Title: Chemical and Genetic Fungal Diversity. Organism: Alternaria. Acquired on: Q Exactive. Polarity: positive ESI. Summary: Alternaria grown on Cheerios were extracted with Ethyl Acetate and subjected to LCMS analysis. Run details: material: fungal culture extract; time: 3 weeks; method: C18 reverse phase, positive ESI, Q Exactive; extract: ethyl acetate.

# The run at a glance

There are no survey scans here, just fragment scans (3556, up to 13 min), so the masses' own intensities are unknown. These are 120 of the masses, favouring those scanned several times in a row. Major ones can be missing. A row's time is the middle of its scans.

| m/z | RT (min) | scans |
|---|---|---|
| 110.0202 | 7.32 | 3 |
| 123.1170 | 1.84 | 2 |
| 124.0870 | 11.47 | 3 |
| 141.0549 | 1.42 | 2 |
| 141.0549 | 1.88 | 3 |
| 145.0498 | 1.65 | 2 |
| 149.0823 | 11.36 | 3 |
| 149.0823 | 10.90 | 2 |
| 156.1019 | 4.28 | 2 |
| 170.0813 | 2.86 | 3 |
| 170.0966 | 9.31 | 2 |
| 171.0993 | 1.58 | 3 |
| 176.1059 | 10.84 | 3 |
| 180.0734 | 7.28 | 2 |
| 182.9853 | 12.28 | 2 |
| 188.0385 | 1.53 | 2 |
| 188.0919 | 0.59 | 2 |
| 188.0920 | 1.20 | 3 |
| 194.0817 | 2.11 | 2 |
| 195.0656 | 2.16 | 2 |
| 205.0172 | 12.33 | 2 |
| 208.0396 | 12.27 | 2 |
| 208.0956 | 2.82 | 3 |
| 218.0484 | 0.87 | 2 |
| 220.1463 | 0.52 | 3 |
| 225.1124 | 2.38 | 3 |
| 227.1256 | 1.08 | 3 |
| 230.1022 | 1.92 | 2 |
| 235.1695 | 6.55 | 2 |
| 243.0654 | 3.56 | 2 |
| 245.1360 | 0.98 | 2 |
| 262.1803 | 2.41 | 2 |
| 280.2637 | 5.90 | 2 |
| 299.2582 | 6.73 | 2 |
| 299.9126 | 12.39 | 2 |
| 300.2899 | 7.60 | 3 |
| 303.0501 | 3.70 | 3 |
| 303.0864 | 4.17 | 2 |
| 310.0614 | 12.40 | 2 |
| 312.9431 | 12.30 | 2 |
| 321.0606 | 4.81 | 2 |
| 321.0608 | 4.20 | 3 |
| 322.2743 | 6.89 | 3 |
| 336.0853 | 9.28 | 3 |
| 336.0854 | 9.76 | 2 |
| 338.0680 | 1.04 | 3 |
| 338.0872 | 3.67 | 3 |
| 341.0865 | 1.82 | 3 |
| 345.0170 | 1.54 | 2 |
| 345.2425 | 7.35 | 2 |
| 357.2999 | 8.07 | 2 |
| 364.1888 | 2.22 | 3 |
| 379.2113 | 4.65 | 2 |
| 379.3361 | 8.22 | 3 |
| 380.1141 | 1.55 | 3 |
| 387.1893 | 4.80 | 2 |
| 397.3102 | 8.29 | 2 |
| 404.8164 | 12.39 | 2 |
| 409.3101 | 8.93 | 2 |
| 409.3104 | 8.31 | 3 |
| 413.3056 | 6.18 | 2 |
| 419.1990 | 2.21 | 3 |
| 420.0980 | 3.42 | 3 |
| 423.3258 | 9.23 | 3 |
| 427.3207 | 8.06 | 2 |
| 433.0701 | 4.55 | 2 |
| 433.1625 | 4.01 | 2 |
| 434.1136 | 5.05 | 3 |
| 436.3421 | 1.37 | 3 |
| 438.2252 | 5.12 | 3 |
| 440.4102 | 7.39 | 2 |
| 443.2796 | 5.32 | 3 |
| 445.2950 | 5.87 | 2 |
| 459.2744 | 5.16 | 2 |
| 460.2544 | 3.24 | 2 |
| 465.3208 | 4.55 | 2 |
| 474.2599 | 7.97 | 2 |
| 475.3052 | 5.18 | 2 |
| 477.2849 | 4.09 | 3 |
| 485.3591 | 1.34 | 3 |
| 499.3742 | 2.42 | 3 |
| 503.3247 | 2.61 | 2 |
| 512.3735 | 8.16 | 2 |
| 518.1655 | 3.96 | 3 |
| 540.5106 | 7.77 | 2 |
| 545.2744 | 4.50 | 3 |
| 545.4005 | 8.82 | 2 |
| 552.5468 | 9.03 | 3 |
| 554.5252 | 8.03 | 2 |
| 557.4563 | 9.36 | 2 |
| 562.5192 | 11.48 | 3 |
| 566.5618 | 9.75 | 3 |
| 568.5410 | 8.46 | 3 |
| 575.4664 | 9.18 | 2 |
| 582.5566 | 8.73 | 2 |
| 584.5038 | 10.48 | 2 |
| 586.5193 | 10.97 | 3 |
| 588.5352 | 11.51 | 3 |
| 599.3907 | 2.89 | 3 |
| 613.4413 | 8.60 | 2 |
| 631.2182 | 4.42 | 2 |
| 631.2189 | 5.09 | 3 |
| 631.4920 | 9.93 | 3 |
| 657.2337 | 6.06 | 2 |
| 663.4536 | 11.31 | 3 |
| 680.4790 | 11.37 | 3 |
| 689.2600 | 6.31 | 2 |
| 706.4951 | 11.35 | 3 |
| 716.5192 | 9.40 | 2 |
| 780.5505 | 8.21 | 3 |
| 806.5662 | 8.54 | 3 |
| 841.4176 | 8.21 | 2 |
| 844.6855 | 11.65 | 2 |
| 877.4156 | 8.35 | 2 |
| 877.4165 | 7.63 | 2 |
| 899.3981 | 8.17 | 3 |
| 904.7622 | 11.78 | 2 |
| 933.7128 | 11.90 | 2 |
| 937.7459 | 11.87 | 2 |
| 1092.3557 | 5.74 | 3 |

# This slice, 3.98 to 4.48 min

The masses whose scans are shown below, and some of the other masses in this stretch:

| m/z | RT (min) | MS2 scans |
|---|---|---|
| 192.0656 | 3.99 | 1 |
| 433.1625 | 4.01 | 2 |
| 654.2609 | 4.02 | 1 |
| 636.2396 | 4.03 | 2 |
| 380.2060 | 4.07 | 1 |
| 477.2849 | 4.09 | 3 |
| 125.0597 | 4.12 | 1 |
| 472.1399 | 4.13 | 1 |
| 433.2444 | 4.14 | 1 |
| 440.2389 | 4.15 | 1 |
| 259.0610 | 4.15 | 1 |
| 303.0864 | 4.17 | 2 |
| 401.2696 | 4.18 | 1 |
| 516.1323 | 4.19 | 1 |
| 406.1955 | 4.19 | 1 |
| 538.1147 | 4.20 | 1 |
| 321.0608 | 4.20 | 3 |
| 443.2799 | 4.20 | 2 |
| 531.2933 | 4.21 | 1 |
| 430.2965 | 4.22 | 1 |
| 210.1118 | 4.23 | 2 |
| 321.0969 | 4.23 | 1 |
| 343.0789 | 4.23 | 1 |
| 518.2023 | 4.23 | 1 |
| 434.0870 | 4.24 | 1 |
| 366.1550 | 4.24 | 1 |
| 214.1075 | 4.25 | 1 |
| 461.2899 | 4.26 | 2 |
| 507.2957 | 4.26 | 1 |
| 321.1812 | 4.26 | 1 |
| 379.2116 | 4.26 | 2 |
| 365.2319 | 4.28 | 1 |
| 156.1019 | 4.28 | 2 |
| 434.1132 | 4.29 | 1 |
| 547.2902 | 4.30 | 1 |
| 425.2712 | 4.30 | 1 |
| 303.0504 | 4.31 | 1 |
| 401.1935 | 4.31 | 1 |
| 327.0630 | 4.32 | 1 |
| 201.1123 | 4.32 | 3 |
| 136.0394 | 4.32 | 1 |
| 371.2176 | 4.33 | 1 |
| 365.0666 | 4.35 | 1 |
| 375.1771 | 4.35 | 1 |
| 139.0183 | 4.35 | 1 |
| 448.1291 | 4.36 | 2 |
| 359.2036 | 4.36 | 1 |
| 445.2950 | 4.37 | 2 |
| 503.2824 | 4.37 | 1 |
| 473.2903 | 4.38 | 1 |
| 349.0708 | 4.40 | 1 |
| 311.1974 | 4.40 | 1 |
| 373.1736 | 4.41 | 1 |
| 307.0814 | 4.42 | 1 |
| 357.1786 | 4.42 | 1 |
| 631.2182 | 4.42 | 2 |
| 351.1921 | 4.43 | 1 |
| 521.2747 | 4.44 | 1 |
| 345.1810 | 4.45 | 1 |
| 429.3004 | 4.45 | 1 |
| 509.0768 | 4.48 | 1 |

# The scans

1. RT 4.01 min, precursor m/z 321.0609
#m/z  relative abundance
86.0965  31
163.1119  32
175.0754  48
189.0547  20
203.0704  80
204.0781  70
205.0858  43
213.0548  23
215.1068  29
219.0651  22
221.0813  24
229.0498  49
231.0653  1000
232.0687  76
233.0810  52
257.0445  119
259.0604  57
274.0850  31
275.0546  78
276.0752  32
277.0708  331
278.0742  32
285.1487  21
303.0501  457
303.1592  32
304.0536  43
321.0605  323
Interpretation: Level 3: C15H12O8 | [M+H]+ | alternarian acid or isomer | c1(C)cc(C(=O)O)oc(=O)c1-c1cc(OC)cc(O)c1C(=O)O. (Benzene and substituted derivatives).
Fragment ions: 321.0605 C15H13O8+ precursor; 303.0501 C15H11O7+ (H2O lost); 277.0708 C14H13O6+ (CO2 lost); 275.0546 C14H11O6+ (CH2O2 lost); 259.0604 C14H11O5+ (CH2O3 lost); 257.0445 C14H9O5+ (CH2O2 + H2O lost); 231.0653 C13H11O4+ (C2H2O4 lost)

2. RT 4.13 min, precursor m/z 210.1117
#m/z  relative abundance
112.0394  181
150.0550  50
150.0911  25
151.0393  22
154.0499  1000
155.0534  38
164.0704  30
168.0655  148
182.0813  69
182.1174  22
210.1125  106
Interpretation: Likely formula C11H15NO3 ([M+H]+, ion C11H16NO3+).
Fragment ions: 210.1125 C11H16NO3+ precursor; 182.0813 C9H12NO3+ (C2H4 lost); 168.0655 C8H10NO3+ (C3H6 lost); 154.0499 C7H8NO3+ (C4H8 lost); 150.0550 C8H8NO2+ (C3H8O lost); 112.0394 C5H6NO2+ (C6H10O lost)

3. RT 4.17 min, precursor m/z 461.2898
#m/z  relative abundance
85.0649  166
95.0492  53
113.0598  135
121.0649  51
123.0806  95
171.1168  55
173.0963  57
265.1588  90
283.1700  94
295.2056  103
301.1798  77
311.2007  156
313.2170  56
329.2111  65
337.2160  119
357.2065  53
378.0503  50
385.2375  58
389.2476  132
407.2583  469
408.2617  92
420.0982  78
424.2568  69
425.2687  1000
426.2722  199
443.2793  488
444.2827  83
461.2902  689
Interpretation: Ion formula C27H41O6+; adduct and structure open. Class: Steroids and steroid derivatives.
Fragment ions: 461.2902 C27H41O6+ precursor; 443.2793 C27H39O5+ (H2O lost); 425.2687 C27H37O4+ (2 H2O lost); 407.2583 C27H35O3+ (3 H2O lost); 389.2476 C27H33O2+; 385.2375 C24H33O4+ (C3H8O2 lost); 357.2065 C22H29O4+; 329.2111 C21H29O3+; 313.2170 C21H29O2+; 311.2007 C21H27O2+; 301.1798 C19H25O3+; 295.2056 C21H27O+; 283.1700 C19H23O2+; 173.0963 C12H13O+; 171.1168 C13H15+; 123.0806 C8H11O+; 121.0649 C8H9O+; 113.0598 C6H9O2+; 95.0492 C6H7O+; 85.0649 C5H9O+

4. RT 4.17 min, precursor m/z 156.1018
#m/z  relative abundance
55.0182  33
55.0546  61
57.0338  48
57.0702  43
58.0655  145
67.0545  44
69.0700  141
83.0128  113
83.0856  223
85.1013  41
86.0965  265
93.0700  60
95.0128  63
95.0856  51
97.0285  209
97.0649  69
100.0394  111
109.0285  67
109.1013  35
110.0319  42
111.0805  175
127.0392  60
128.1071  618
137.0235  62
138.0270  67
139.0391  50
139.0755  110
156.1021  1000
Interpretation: Ion formula C8H14NO2+; adduct and structure open.
Fragment ions: 156.1021 C8H14NO2+ precursor; 139.0755 C8H11O2+ (NH3 lost); 128.1071 C7H14NO+ (CO lost); 111.0805 C7H11O+ (CH3NO lost); 100.0394 C4H6NO2+ (C4H8 lost); 97.0649 C6H9O+ (C2H5NO lost); 97.0285 C5H5O2+ (C3H9N lost); 95.0856 C7H11+ (CH3NO2 lost); 93.0700 C7H9+ (CH5NO2 lost); 86.0965 C5H12N+ (C3H2O2 lost); 85.1013 C6H13+ (C2HNO2 lost); 83.0856 C6H11+ (C2H3NO2 lost); 83.0128 C4H3O2+ (C4H11N lost); 69.0700 C5H9+ (C3H5NO2 lost); 67.0545 C5H7+ (C3H7NO2 lost); 58.0655 C3H8N+ (C5H6O2 lost); 57.0702 C4H9+ (C4H5NO2 lost); 57.0338 C3H5O+ (C5H9NO lost); 55.0546 C4H7+; 55.0182 C3H3O+

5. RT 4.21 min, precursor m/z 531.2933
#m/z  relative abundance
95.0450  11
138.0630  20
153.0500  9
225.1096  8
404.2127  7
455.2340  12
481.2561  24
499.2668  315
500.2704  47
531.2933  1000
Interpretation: Likely formula C28H44O8 ([M+Na]+, ion C28H44NaO8+). Class: Steroids and steroid derivatives.
Fragment ions: 531.2933 C28H44NaO8+ precursor; 499.2668 C27H40NaO7+ (CH4O lost)

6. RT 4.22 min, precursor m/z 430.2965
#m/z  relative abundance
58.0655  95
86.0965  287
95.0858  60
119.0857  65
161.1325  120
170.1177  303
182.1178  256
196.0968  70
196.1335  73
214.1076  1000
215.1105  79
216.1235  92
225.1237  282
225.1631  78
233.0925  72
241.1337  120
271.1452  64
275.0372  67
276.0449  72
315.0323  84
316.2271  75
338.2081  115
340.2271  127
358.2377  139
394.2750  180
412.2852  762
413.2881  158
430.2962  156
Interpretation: Level 3: C26H39NO4 | [M+H]+ | CCC(C)c1c(O)c(C(=O)C2C3C(C)CC(C)CC3C=CC2C2(C)OC2C)c(O)n1C or isomer.
Fragment ions: 430.2962 C26H40NO4+ precursor; 412.2852 C26H38NO3+ (H2O lost); 394.2750 C26H36NO2+ (2 H2O lost); 358.2377 C22H32NO3+ (C4H8O lost); 340.2271 C22H30NO2+ (C4H10O2 lost); 316.2271 C20H30NO2+; 225.1631 C17H21+; 214.1076 C10H16NO4+; 196.1335 C11H18NO2+; 196.0968 C10H14NO3+; 182.1178 C10H16NO2+; 170.1177 C9H16NO2+; 161.1325 C12H17+; 119.0857 C9H11+; 95.0858 C7H11+

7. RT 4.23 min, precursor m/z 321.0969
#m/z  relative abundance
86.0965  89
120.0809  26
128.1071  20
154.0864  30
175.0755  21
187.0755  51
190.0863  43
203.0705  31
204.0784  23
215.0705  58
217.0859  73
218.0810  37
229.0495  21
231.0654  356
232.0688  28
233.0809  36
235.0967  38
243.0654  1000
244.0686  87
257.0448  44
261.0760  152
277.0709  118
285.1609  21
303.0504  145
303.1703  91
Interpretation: Likely formula C16H16O7 ([M+H]+, ion C16H17O7+).
Fragment ions: 277.0709 C14H13O6+ (C2H4O lost); 261.0760 C14H13O5+ (C2H4O2 lost); 257.0448 C14H9O5+; 243.0654 C14H11O4+ (C2H6O3 lost); 231.0654 C13H11O4+ (C3H6O3 lost); 217.0859 C13H13O3+; 215.0705 C13H11O3+; 187.0755 C12H11O2+

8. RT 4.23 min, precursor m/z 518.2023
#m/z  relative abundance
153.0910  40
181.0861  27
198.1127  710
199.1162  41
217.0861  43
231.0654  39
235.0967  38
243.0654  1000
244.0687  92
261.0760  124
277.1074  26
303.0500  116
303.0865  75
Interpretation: Best ion formula, uncertain: C26H32NO10+. This ion alone may not settle the call.
Fragment ions: 303.0865 C16H15O6+; 303.0500 C15H11O7+; 261.0760 C14H13O5+; 243.0654 C14H11O4+; 217.0861 C13H13O3+; 198.1127 C10H16NO3+

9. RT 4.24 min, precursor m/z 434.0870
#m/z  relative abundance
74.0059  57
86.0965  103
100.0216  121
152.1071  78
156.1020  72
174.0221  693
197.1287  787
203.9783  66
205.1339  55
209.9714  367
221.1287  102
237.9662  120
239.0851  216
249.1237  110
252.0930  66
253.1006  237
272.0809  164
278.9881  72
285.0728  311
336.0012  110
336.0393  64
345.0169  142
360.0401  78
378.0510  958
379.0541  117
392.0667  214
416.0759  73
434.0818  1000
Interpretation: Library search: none. Formula: undetermined. Fragments with one fitting formula: 156.1020 C8H14NO2+, 152.1071 C9H14NO+, 86.0965 C5H12N+.

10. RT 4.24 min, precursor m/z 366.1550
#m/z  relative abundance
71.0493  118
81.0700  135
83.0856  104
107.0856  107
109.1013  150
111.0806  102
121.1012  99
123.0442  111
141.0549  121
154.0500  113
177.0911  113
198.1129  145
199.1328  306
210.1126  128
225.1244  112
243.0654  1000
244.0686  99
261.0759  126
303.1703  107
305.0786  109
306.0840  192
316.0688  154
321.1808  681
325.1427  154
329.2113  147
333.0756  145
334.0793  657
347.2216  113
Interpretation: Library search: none. Formula: undetermined. Fragments with one fitting formula: 154.0500 C7H8NO3+, 141.0549 C7H9O3+, 123.0442 C7H7O2+, 121.1012 C9H13+, 111.0806 C7H11O+, 109.1013 C8H13+, 107.0856 C8H11+, 83.0856 C6H11+, 81.0700 C6H9+, 71.0493 C4H7O+.

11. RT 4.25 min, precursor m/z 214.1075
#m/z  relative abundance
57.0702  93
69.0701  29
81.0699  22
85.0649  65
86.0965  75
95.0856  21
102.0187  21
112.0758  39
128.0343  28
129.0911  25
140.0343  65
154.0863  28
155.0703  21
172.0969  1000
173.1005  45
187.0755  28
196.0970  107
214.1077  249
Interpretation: Ion formula C10H16NO4+; adduct and structure open.
Fragment ions: 214.1077 C10H16NO4+ precursor; 196.0970 C10H14NO3+ (H2O lost); 172.0969 C8H14NO3+ (C2H2O lost); 140.0343 C6H6NO3+ (C4H10O lost); 86.0965 C5H12N+; 85.0649 C5H9O+; 57.0702 C4H9+

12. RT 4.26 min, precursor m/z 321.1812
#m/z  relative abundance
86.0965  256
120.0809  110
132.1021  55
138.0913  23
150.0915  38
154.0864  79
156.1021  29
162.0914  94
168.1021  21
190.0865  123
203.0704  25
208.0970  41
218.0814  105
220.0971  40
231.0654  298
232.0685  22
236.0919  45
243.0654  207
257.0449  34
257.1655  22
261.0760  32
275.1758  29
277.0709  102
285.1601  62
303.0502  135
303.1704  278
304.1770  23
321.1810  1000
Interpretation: Likely formula C17H24N2O4 ([M+H]+, ion C17H25N2O4+). Class: Carboxylic acids and derivatives. This scan alone may not settle the call.
Fragment ions: 321.1810 C17H25N2O4+ precursor; 303.1704 C17H23N2O3+ (H2O lost); 285.1601 C17H21N2O2+ (2 H2O lost); 275.1758 C16H23N2O2+ (CH2O2 lost); 257.1655 C16H21N2O+ (CH2O2 + H2O lost); 236.0919 C12H14NO4+ (C5H11N lost); 220.0971 C12H14NO3+; 218.0814 C12H12NO3+; 208.0970 C11H14NO3+; 203.0704 C12H11O3+; 190.0865 C11H12NO2+; 168.1021 C9H14NO2+; 162.0914 C10H12NO+; 156.1021 C8H14NO2+; 154.0864 C8H12NO2+; 150.0915 C9H12NO+; 138.0913 C8H12NO+; 132.1021 C6H14NO2+; 120.0809 C8H10N+; 86.0965 C5H12N+
Possible structures for C17H24N2O4 [M+H]+ (probability): CC(=O)NC(Cc1ccccc1)C(=O)NC(CC(C)C)C(=O)O: 0.40; CC(=O)NC(CC(C)C)C(=O)NC(Cc1ccccc1)C(=O)O: 0.08; other: 0.52

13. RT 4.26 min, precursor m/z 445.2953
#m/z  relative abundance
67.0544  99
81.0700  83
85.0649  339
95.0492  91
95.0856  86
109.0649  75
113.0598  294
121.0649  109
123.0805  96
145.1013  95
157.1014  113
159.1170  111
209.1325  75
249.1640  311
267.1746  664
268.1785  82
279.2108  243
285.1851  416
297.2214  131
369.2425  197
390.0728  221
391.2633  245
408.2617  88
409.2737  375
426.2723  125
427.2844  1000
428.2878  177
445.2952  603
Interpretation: Ion formula C27H41O5+; adduct and structure open. Class: Steroids and steroid derivatives.
Fragment ions: 445.2952 C27H41O5+ precursor; 427.2844 C27H39O4+ (H2O lost); 409.2737 C27H37O3+ (2 H2O lost); 391.2633 C27H35O2+ (3 H2O lost); 369.2425 C24H33O3+ (C3H8O2 lost); 297.2214 C21H29O+; 285.1851 C19H25O2+; 279.2108 C21H27+; 267.1746 C19H23O+; 209.1325 C16H17+; 159.1170 C12H15+; 157.1014 C12H13+; 145.1013 C11H13+; 123.0805 C8H11O+; 121.0649 C8H9O+; 113.0598 C6H9O2+; 109.0649 C7H9O+; 95.0856 C7H11+; 95.0492 C6H7O+; 85.0649 C5H9O+; 81.0700 C6H9+; 67.0544 C5H7+

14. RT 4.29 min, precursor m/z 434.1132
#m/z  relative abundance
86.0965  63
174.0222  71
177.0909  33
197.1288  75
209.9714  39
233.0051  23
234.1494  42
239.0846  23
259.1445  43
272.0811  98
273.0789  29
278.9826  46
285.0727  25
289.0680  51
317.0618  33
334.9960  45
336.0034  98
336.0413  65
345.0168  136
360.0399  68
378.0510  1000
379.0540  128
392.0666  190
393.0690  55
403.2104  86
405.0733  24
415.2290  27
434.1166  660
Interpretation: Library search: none. Formula: undetermined. Neutral losses: C3H6 to 392.0666, C4H8 to 378.0510. Fragments with one fitting formula: 86.0965 C5H12N+.

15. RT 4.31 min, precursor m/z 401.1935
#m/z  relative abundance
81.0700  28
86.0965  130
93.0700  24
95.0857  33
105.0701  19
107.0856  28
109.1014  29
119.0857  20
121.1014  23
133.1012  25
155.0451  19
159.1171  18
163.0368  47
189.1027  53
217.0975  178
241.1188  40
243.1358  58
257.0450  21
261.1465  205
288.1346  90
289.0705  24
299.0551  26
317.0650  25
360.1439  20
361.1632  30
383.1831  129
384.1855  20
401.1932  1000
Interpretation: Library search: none. Ranked ion formulas (unconfirmed): C19H25N6O4+, score 0.61. Top candidate: [M+H]+ of C19H24N6O4. If C19H25N6O4+: fragment formulas: 383.1831 C19H23N6O3+, 361.1632 C16H21N6O4+, 288.1346 C15H18N3O3+, 261.1465 C12H17N6O+, 243.1358 C12H15N6+, 241.1188 C11H17N2O4+, 217.0975 C12H13N2O2+, 189.1027 C11H13N2O+, 159.1171 C12H15+, 155.0451 C6H7N2O3+, 133.1012 C10H13+, 121.1014 C9H13+, 119.0857 C9H11+, 109.1014 C8H13+, 107.0856 C8H11+, 105.0701 C8H9+, 95.0857 C7H11+, 93.0700 C7H9+, 86.0965 C5H12N+, 81.0700 C6H9+. Neutral losses: H2O to 383.1831.

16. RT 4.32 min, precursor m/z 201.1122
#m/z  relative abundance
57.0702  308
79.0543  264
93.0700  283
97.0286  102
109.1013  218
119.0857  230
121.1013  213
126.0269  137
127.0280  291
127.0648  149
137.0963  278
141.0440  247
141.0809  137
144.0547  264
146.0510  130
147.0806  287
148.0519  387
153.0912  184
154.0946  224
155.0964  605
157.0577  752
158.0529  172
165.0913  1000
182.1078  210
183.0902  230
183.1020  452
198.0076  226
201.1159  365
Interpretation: Likely formula C10H16O4 ([M+H]+, ion C10H17O4+).

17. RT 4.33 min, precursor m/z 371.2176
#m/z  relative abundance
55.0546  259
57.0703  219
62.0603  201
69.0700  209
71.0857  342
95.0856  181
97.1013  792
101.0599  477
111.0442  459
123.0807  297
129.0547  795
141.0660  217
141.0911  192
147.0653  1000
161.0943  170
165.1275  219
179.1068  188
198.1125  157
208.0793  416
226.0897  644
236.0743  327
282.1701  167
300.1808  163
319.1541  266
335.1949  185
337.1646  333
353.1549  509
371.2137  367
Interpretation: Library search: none. Ranked ion formulas (unconfirmed): C18H31N2O6+, score 0.20. Fragments with one fitting formula: 165.1275 C11H17O+, 147.0653 C6H11O4+, 141.0911 C8H13O2+, 141.0660 C6H9N2O2+, 129.0547 C6H9O3+, 123.0807 C8H11O+, 111.0442 C6H7O2+, 101.0599 C5H9O2+, 97.1013 C7H13+, 95.0856 C7H11+, 71.0857 C5H11+, 69.0700 C5H9+, 62.0603 C2H8NO+, 57.0703 C4H9+, 55.0546 C4H7+.

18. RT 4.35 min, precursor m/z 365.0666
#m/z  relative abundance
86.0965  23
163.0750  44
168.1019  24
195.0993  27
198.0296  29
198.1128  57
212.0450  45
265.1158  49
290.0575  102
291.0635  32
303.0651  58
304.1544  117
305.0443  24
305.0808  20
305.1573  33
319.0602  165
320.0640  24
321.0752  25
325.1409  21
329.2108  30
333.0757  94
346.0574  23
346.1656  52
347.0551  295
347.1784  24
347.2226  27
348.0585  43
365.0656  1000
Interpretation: Best ion formula, uncertain: C20H13O7+.
Fragment ions: 365.0656 C20H13O7+ precursor; 347.0551 C20H11O6+ (H2O lost); 321.0752 C19H13O5+ (CO2 lost); 319.0602 C19H11O5+ (CH2O2 lost); 303.0651 C19H11O4+ (CH2O3 lost); 290.0575 C18H10O4+•

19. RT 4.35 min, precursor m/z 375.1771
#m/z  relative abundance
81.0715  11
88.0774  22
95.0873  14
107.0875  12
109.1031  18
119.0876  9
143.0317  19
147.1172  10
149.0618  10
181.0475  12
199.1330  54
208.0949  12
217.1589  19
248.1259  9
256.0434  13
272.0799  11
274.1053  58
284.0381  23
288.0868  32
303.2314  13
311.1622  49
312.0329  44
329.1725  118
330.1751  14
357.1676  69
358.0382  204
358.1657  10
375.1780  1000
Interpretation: Best ion formula, uncertain: C19H28NaO6+.

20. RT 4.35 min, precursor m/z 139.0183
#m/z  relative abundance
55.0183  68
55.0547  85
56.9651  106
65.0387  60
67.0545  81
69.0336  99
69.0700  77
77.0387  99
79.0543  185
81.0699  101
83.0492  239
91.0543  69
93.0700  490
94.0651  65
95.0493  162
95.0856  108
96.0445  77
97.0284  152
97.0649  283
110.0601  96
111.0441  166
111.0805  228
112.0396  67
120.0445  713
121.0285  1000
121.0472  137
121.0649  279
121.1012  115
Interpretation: Probably not a sample metabolite as such: calcium adduct ion, CaC4H7N2O+. This scan alone may not settle the call.

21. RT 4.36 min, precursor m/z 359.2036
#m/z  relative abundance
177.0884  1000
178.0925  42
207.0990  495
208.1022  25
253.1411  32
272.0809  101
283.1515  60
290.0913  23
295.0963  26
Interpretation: Ion formula C14H27N6O5+; adduct and structure open. Class: Organonitrogen compounds.
Fragment ions: 283.1515 C11H19N6O3+ (C3H8O2 lost); 177.0884 C7H9N6+

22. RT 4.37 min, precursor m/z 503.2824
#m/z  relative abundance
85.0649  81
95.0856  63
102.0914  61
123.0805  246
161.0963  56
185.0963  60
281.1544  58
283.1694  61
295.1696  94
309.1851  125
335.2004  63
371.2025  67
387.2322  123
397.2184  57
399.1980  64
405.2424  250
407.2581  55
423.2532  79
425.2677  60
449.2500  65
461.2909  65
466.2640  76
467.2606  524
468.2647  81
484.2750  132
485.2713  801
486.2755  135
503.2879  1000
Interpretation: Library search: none. Ranked ion formulas (unconfirmed): C29H43O5S+, score 0.40. Neutral losses: H2O to 485.2713, 2 H2O to 467.2606. Fragments with one fitting formula: 123.0805 C8H11O+, 102.0914 C5H12NO+, 95.0856 C7H11+, 85.0649 C5H9O+.

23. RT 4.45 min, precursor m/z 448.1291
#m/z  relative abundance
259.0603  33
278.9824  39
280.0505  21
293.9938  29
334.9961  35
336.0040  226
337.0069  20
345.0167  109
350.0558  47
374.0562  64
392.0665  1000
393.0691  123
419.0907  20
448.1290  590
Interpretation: Reads as metal adduct ion.

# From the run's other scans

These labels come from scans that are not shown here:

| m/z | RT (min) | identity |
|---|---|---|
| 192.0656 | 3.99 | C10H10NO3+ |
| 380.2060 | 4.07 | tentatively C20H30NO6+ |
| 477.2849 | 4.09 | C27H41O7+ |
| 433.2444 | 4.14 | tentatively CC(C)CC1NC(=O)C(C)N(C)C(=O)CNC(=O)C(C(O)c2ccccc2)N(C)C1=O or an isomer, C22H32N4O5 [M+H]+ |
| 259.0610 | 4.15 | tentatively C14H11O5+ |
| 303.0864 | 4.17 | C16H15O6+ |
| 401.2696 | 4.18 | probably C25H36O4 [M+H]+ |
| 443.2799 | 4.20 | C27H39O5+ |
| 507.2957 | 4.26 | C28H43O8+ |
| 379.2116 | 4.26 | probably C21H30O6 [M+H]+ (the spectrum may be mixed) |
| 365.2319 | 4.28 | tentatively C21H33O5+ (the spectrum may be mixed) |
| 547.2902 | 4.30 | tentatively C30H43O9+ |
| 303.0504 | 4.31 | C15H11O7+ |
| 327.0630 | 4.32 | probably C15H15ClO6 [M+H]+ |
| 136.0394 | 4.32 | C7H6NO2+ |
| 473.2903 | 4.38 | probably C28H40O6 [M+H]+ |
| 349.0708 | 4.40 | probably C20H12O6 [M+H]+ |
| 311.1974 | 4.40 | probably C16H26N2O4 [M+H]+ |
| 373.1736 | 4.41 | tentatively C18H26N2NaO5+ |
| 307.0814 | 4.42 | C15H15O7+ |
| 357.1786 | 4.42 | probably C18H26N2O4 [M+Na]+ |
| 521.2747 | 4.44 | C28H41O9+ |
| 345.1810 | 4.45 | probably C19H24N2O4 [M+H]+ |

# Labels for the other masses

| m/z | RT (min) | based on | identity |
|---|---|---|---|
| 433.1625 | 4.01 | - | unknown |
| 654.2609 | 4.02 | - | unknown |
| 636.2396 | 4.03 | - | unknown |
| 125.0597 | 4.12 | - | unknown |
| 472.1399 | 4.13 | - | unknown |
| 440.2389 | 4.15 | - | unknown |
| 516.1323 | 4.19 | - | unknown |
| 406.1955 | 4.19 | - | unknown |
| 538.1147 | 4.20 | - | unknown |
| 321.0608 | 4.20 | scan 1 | tentatively alternarian acid or an isomer, C15H12O8 [M+H]+ |
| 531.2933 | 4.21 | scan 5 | probably C28H44O8 [M+Na]+ |
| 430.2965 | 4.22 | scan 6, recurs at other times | tentatively CCC(C)c1c(O)c(C(=O)C2C3C(C)CC(C)CC3C=CC2C2(C)OC2C)c(O)n1C or an isomer, C26H39NO4 [M+H]+ (perhaps background, or a peak's tail) |
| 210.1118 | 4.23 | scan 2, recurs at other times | probably C11H15NO3 [M+H]+ (perhaps background, or a peak's tail) |
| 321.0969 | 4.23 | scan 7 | probably C16H16O7 [M+H]+ |
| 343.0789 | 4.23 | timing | probably [M+Na]+ of the molecule that gives 321.0969 (C16H16O7) |
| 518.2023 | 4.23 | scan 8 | tentatively C26H32NO10+ |
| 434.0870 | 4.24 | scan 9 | unknown |
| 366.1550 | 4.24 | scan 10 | unknown |
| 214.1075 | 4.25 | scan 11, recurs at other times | C10H16NO4+ (perhaps background, or a peak's tail) |
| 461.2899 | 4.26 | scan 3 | C27H41O6+ |
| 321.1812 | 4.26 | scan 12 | probably C17H24N2O4 [M+H]+ |
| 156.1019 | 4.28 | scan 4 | C8H14NO2+ |
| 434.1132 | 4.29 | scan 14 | unknown |
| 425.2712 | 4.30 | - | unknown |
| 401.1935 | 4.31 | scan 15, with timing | probably [M+Na]+ of the molecule that gives 379.2116 (C21H30O6) |
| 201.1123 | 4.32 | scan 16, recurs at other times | probably C10H16O4 [M+H]+ (perhaps background, or a peak's tail) |
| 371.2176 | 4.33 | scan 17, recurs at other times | unknown (perhaps background, or a peak's tail) |
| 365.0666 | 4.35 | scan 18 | tentatively C20H13O7+ |
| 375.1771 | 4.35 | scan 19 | tentatively C19H28NaO6+ |
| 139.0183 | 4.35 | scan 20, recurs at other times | probably a calcium adduct ion (perhaps background, or a peak's tail) |
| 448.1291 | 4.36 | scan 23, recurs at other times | probably a metal adduct ion (perhaps background, or a peak's tail) |
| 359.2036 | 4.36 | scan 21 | C14H27N6O5+ |
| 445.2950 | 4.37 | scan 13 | C27H41O5+ |
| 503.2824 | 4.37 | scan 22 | unknown |
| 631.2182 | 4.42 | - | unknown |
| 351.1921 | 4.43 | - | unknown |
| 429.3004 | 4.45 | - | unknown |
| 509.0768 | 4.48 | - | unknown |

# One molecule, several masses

- At 4.23 min, 2 masses probably come from one molecule, C16H16O7: 321.0969 [M+H]+ and 343.0789 [M+Na]+.
- At 4.26 min, 2 masses probably come from one molecule, C21H30O6: 379.2116 [M+H]+ and 401.1935 [M+Na]+.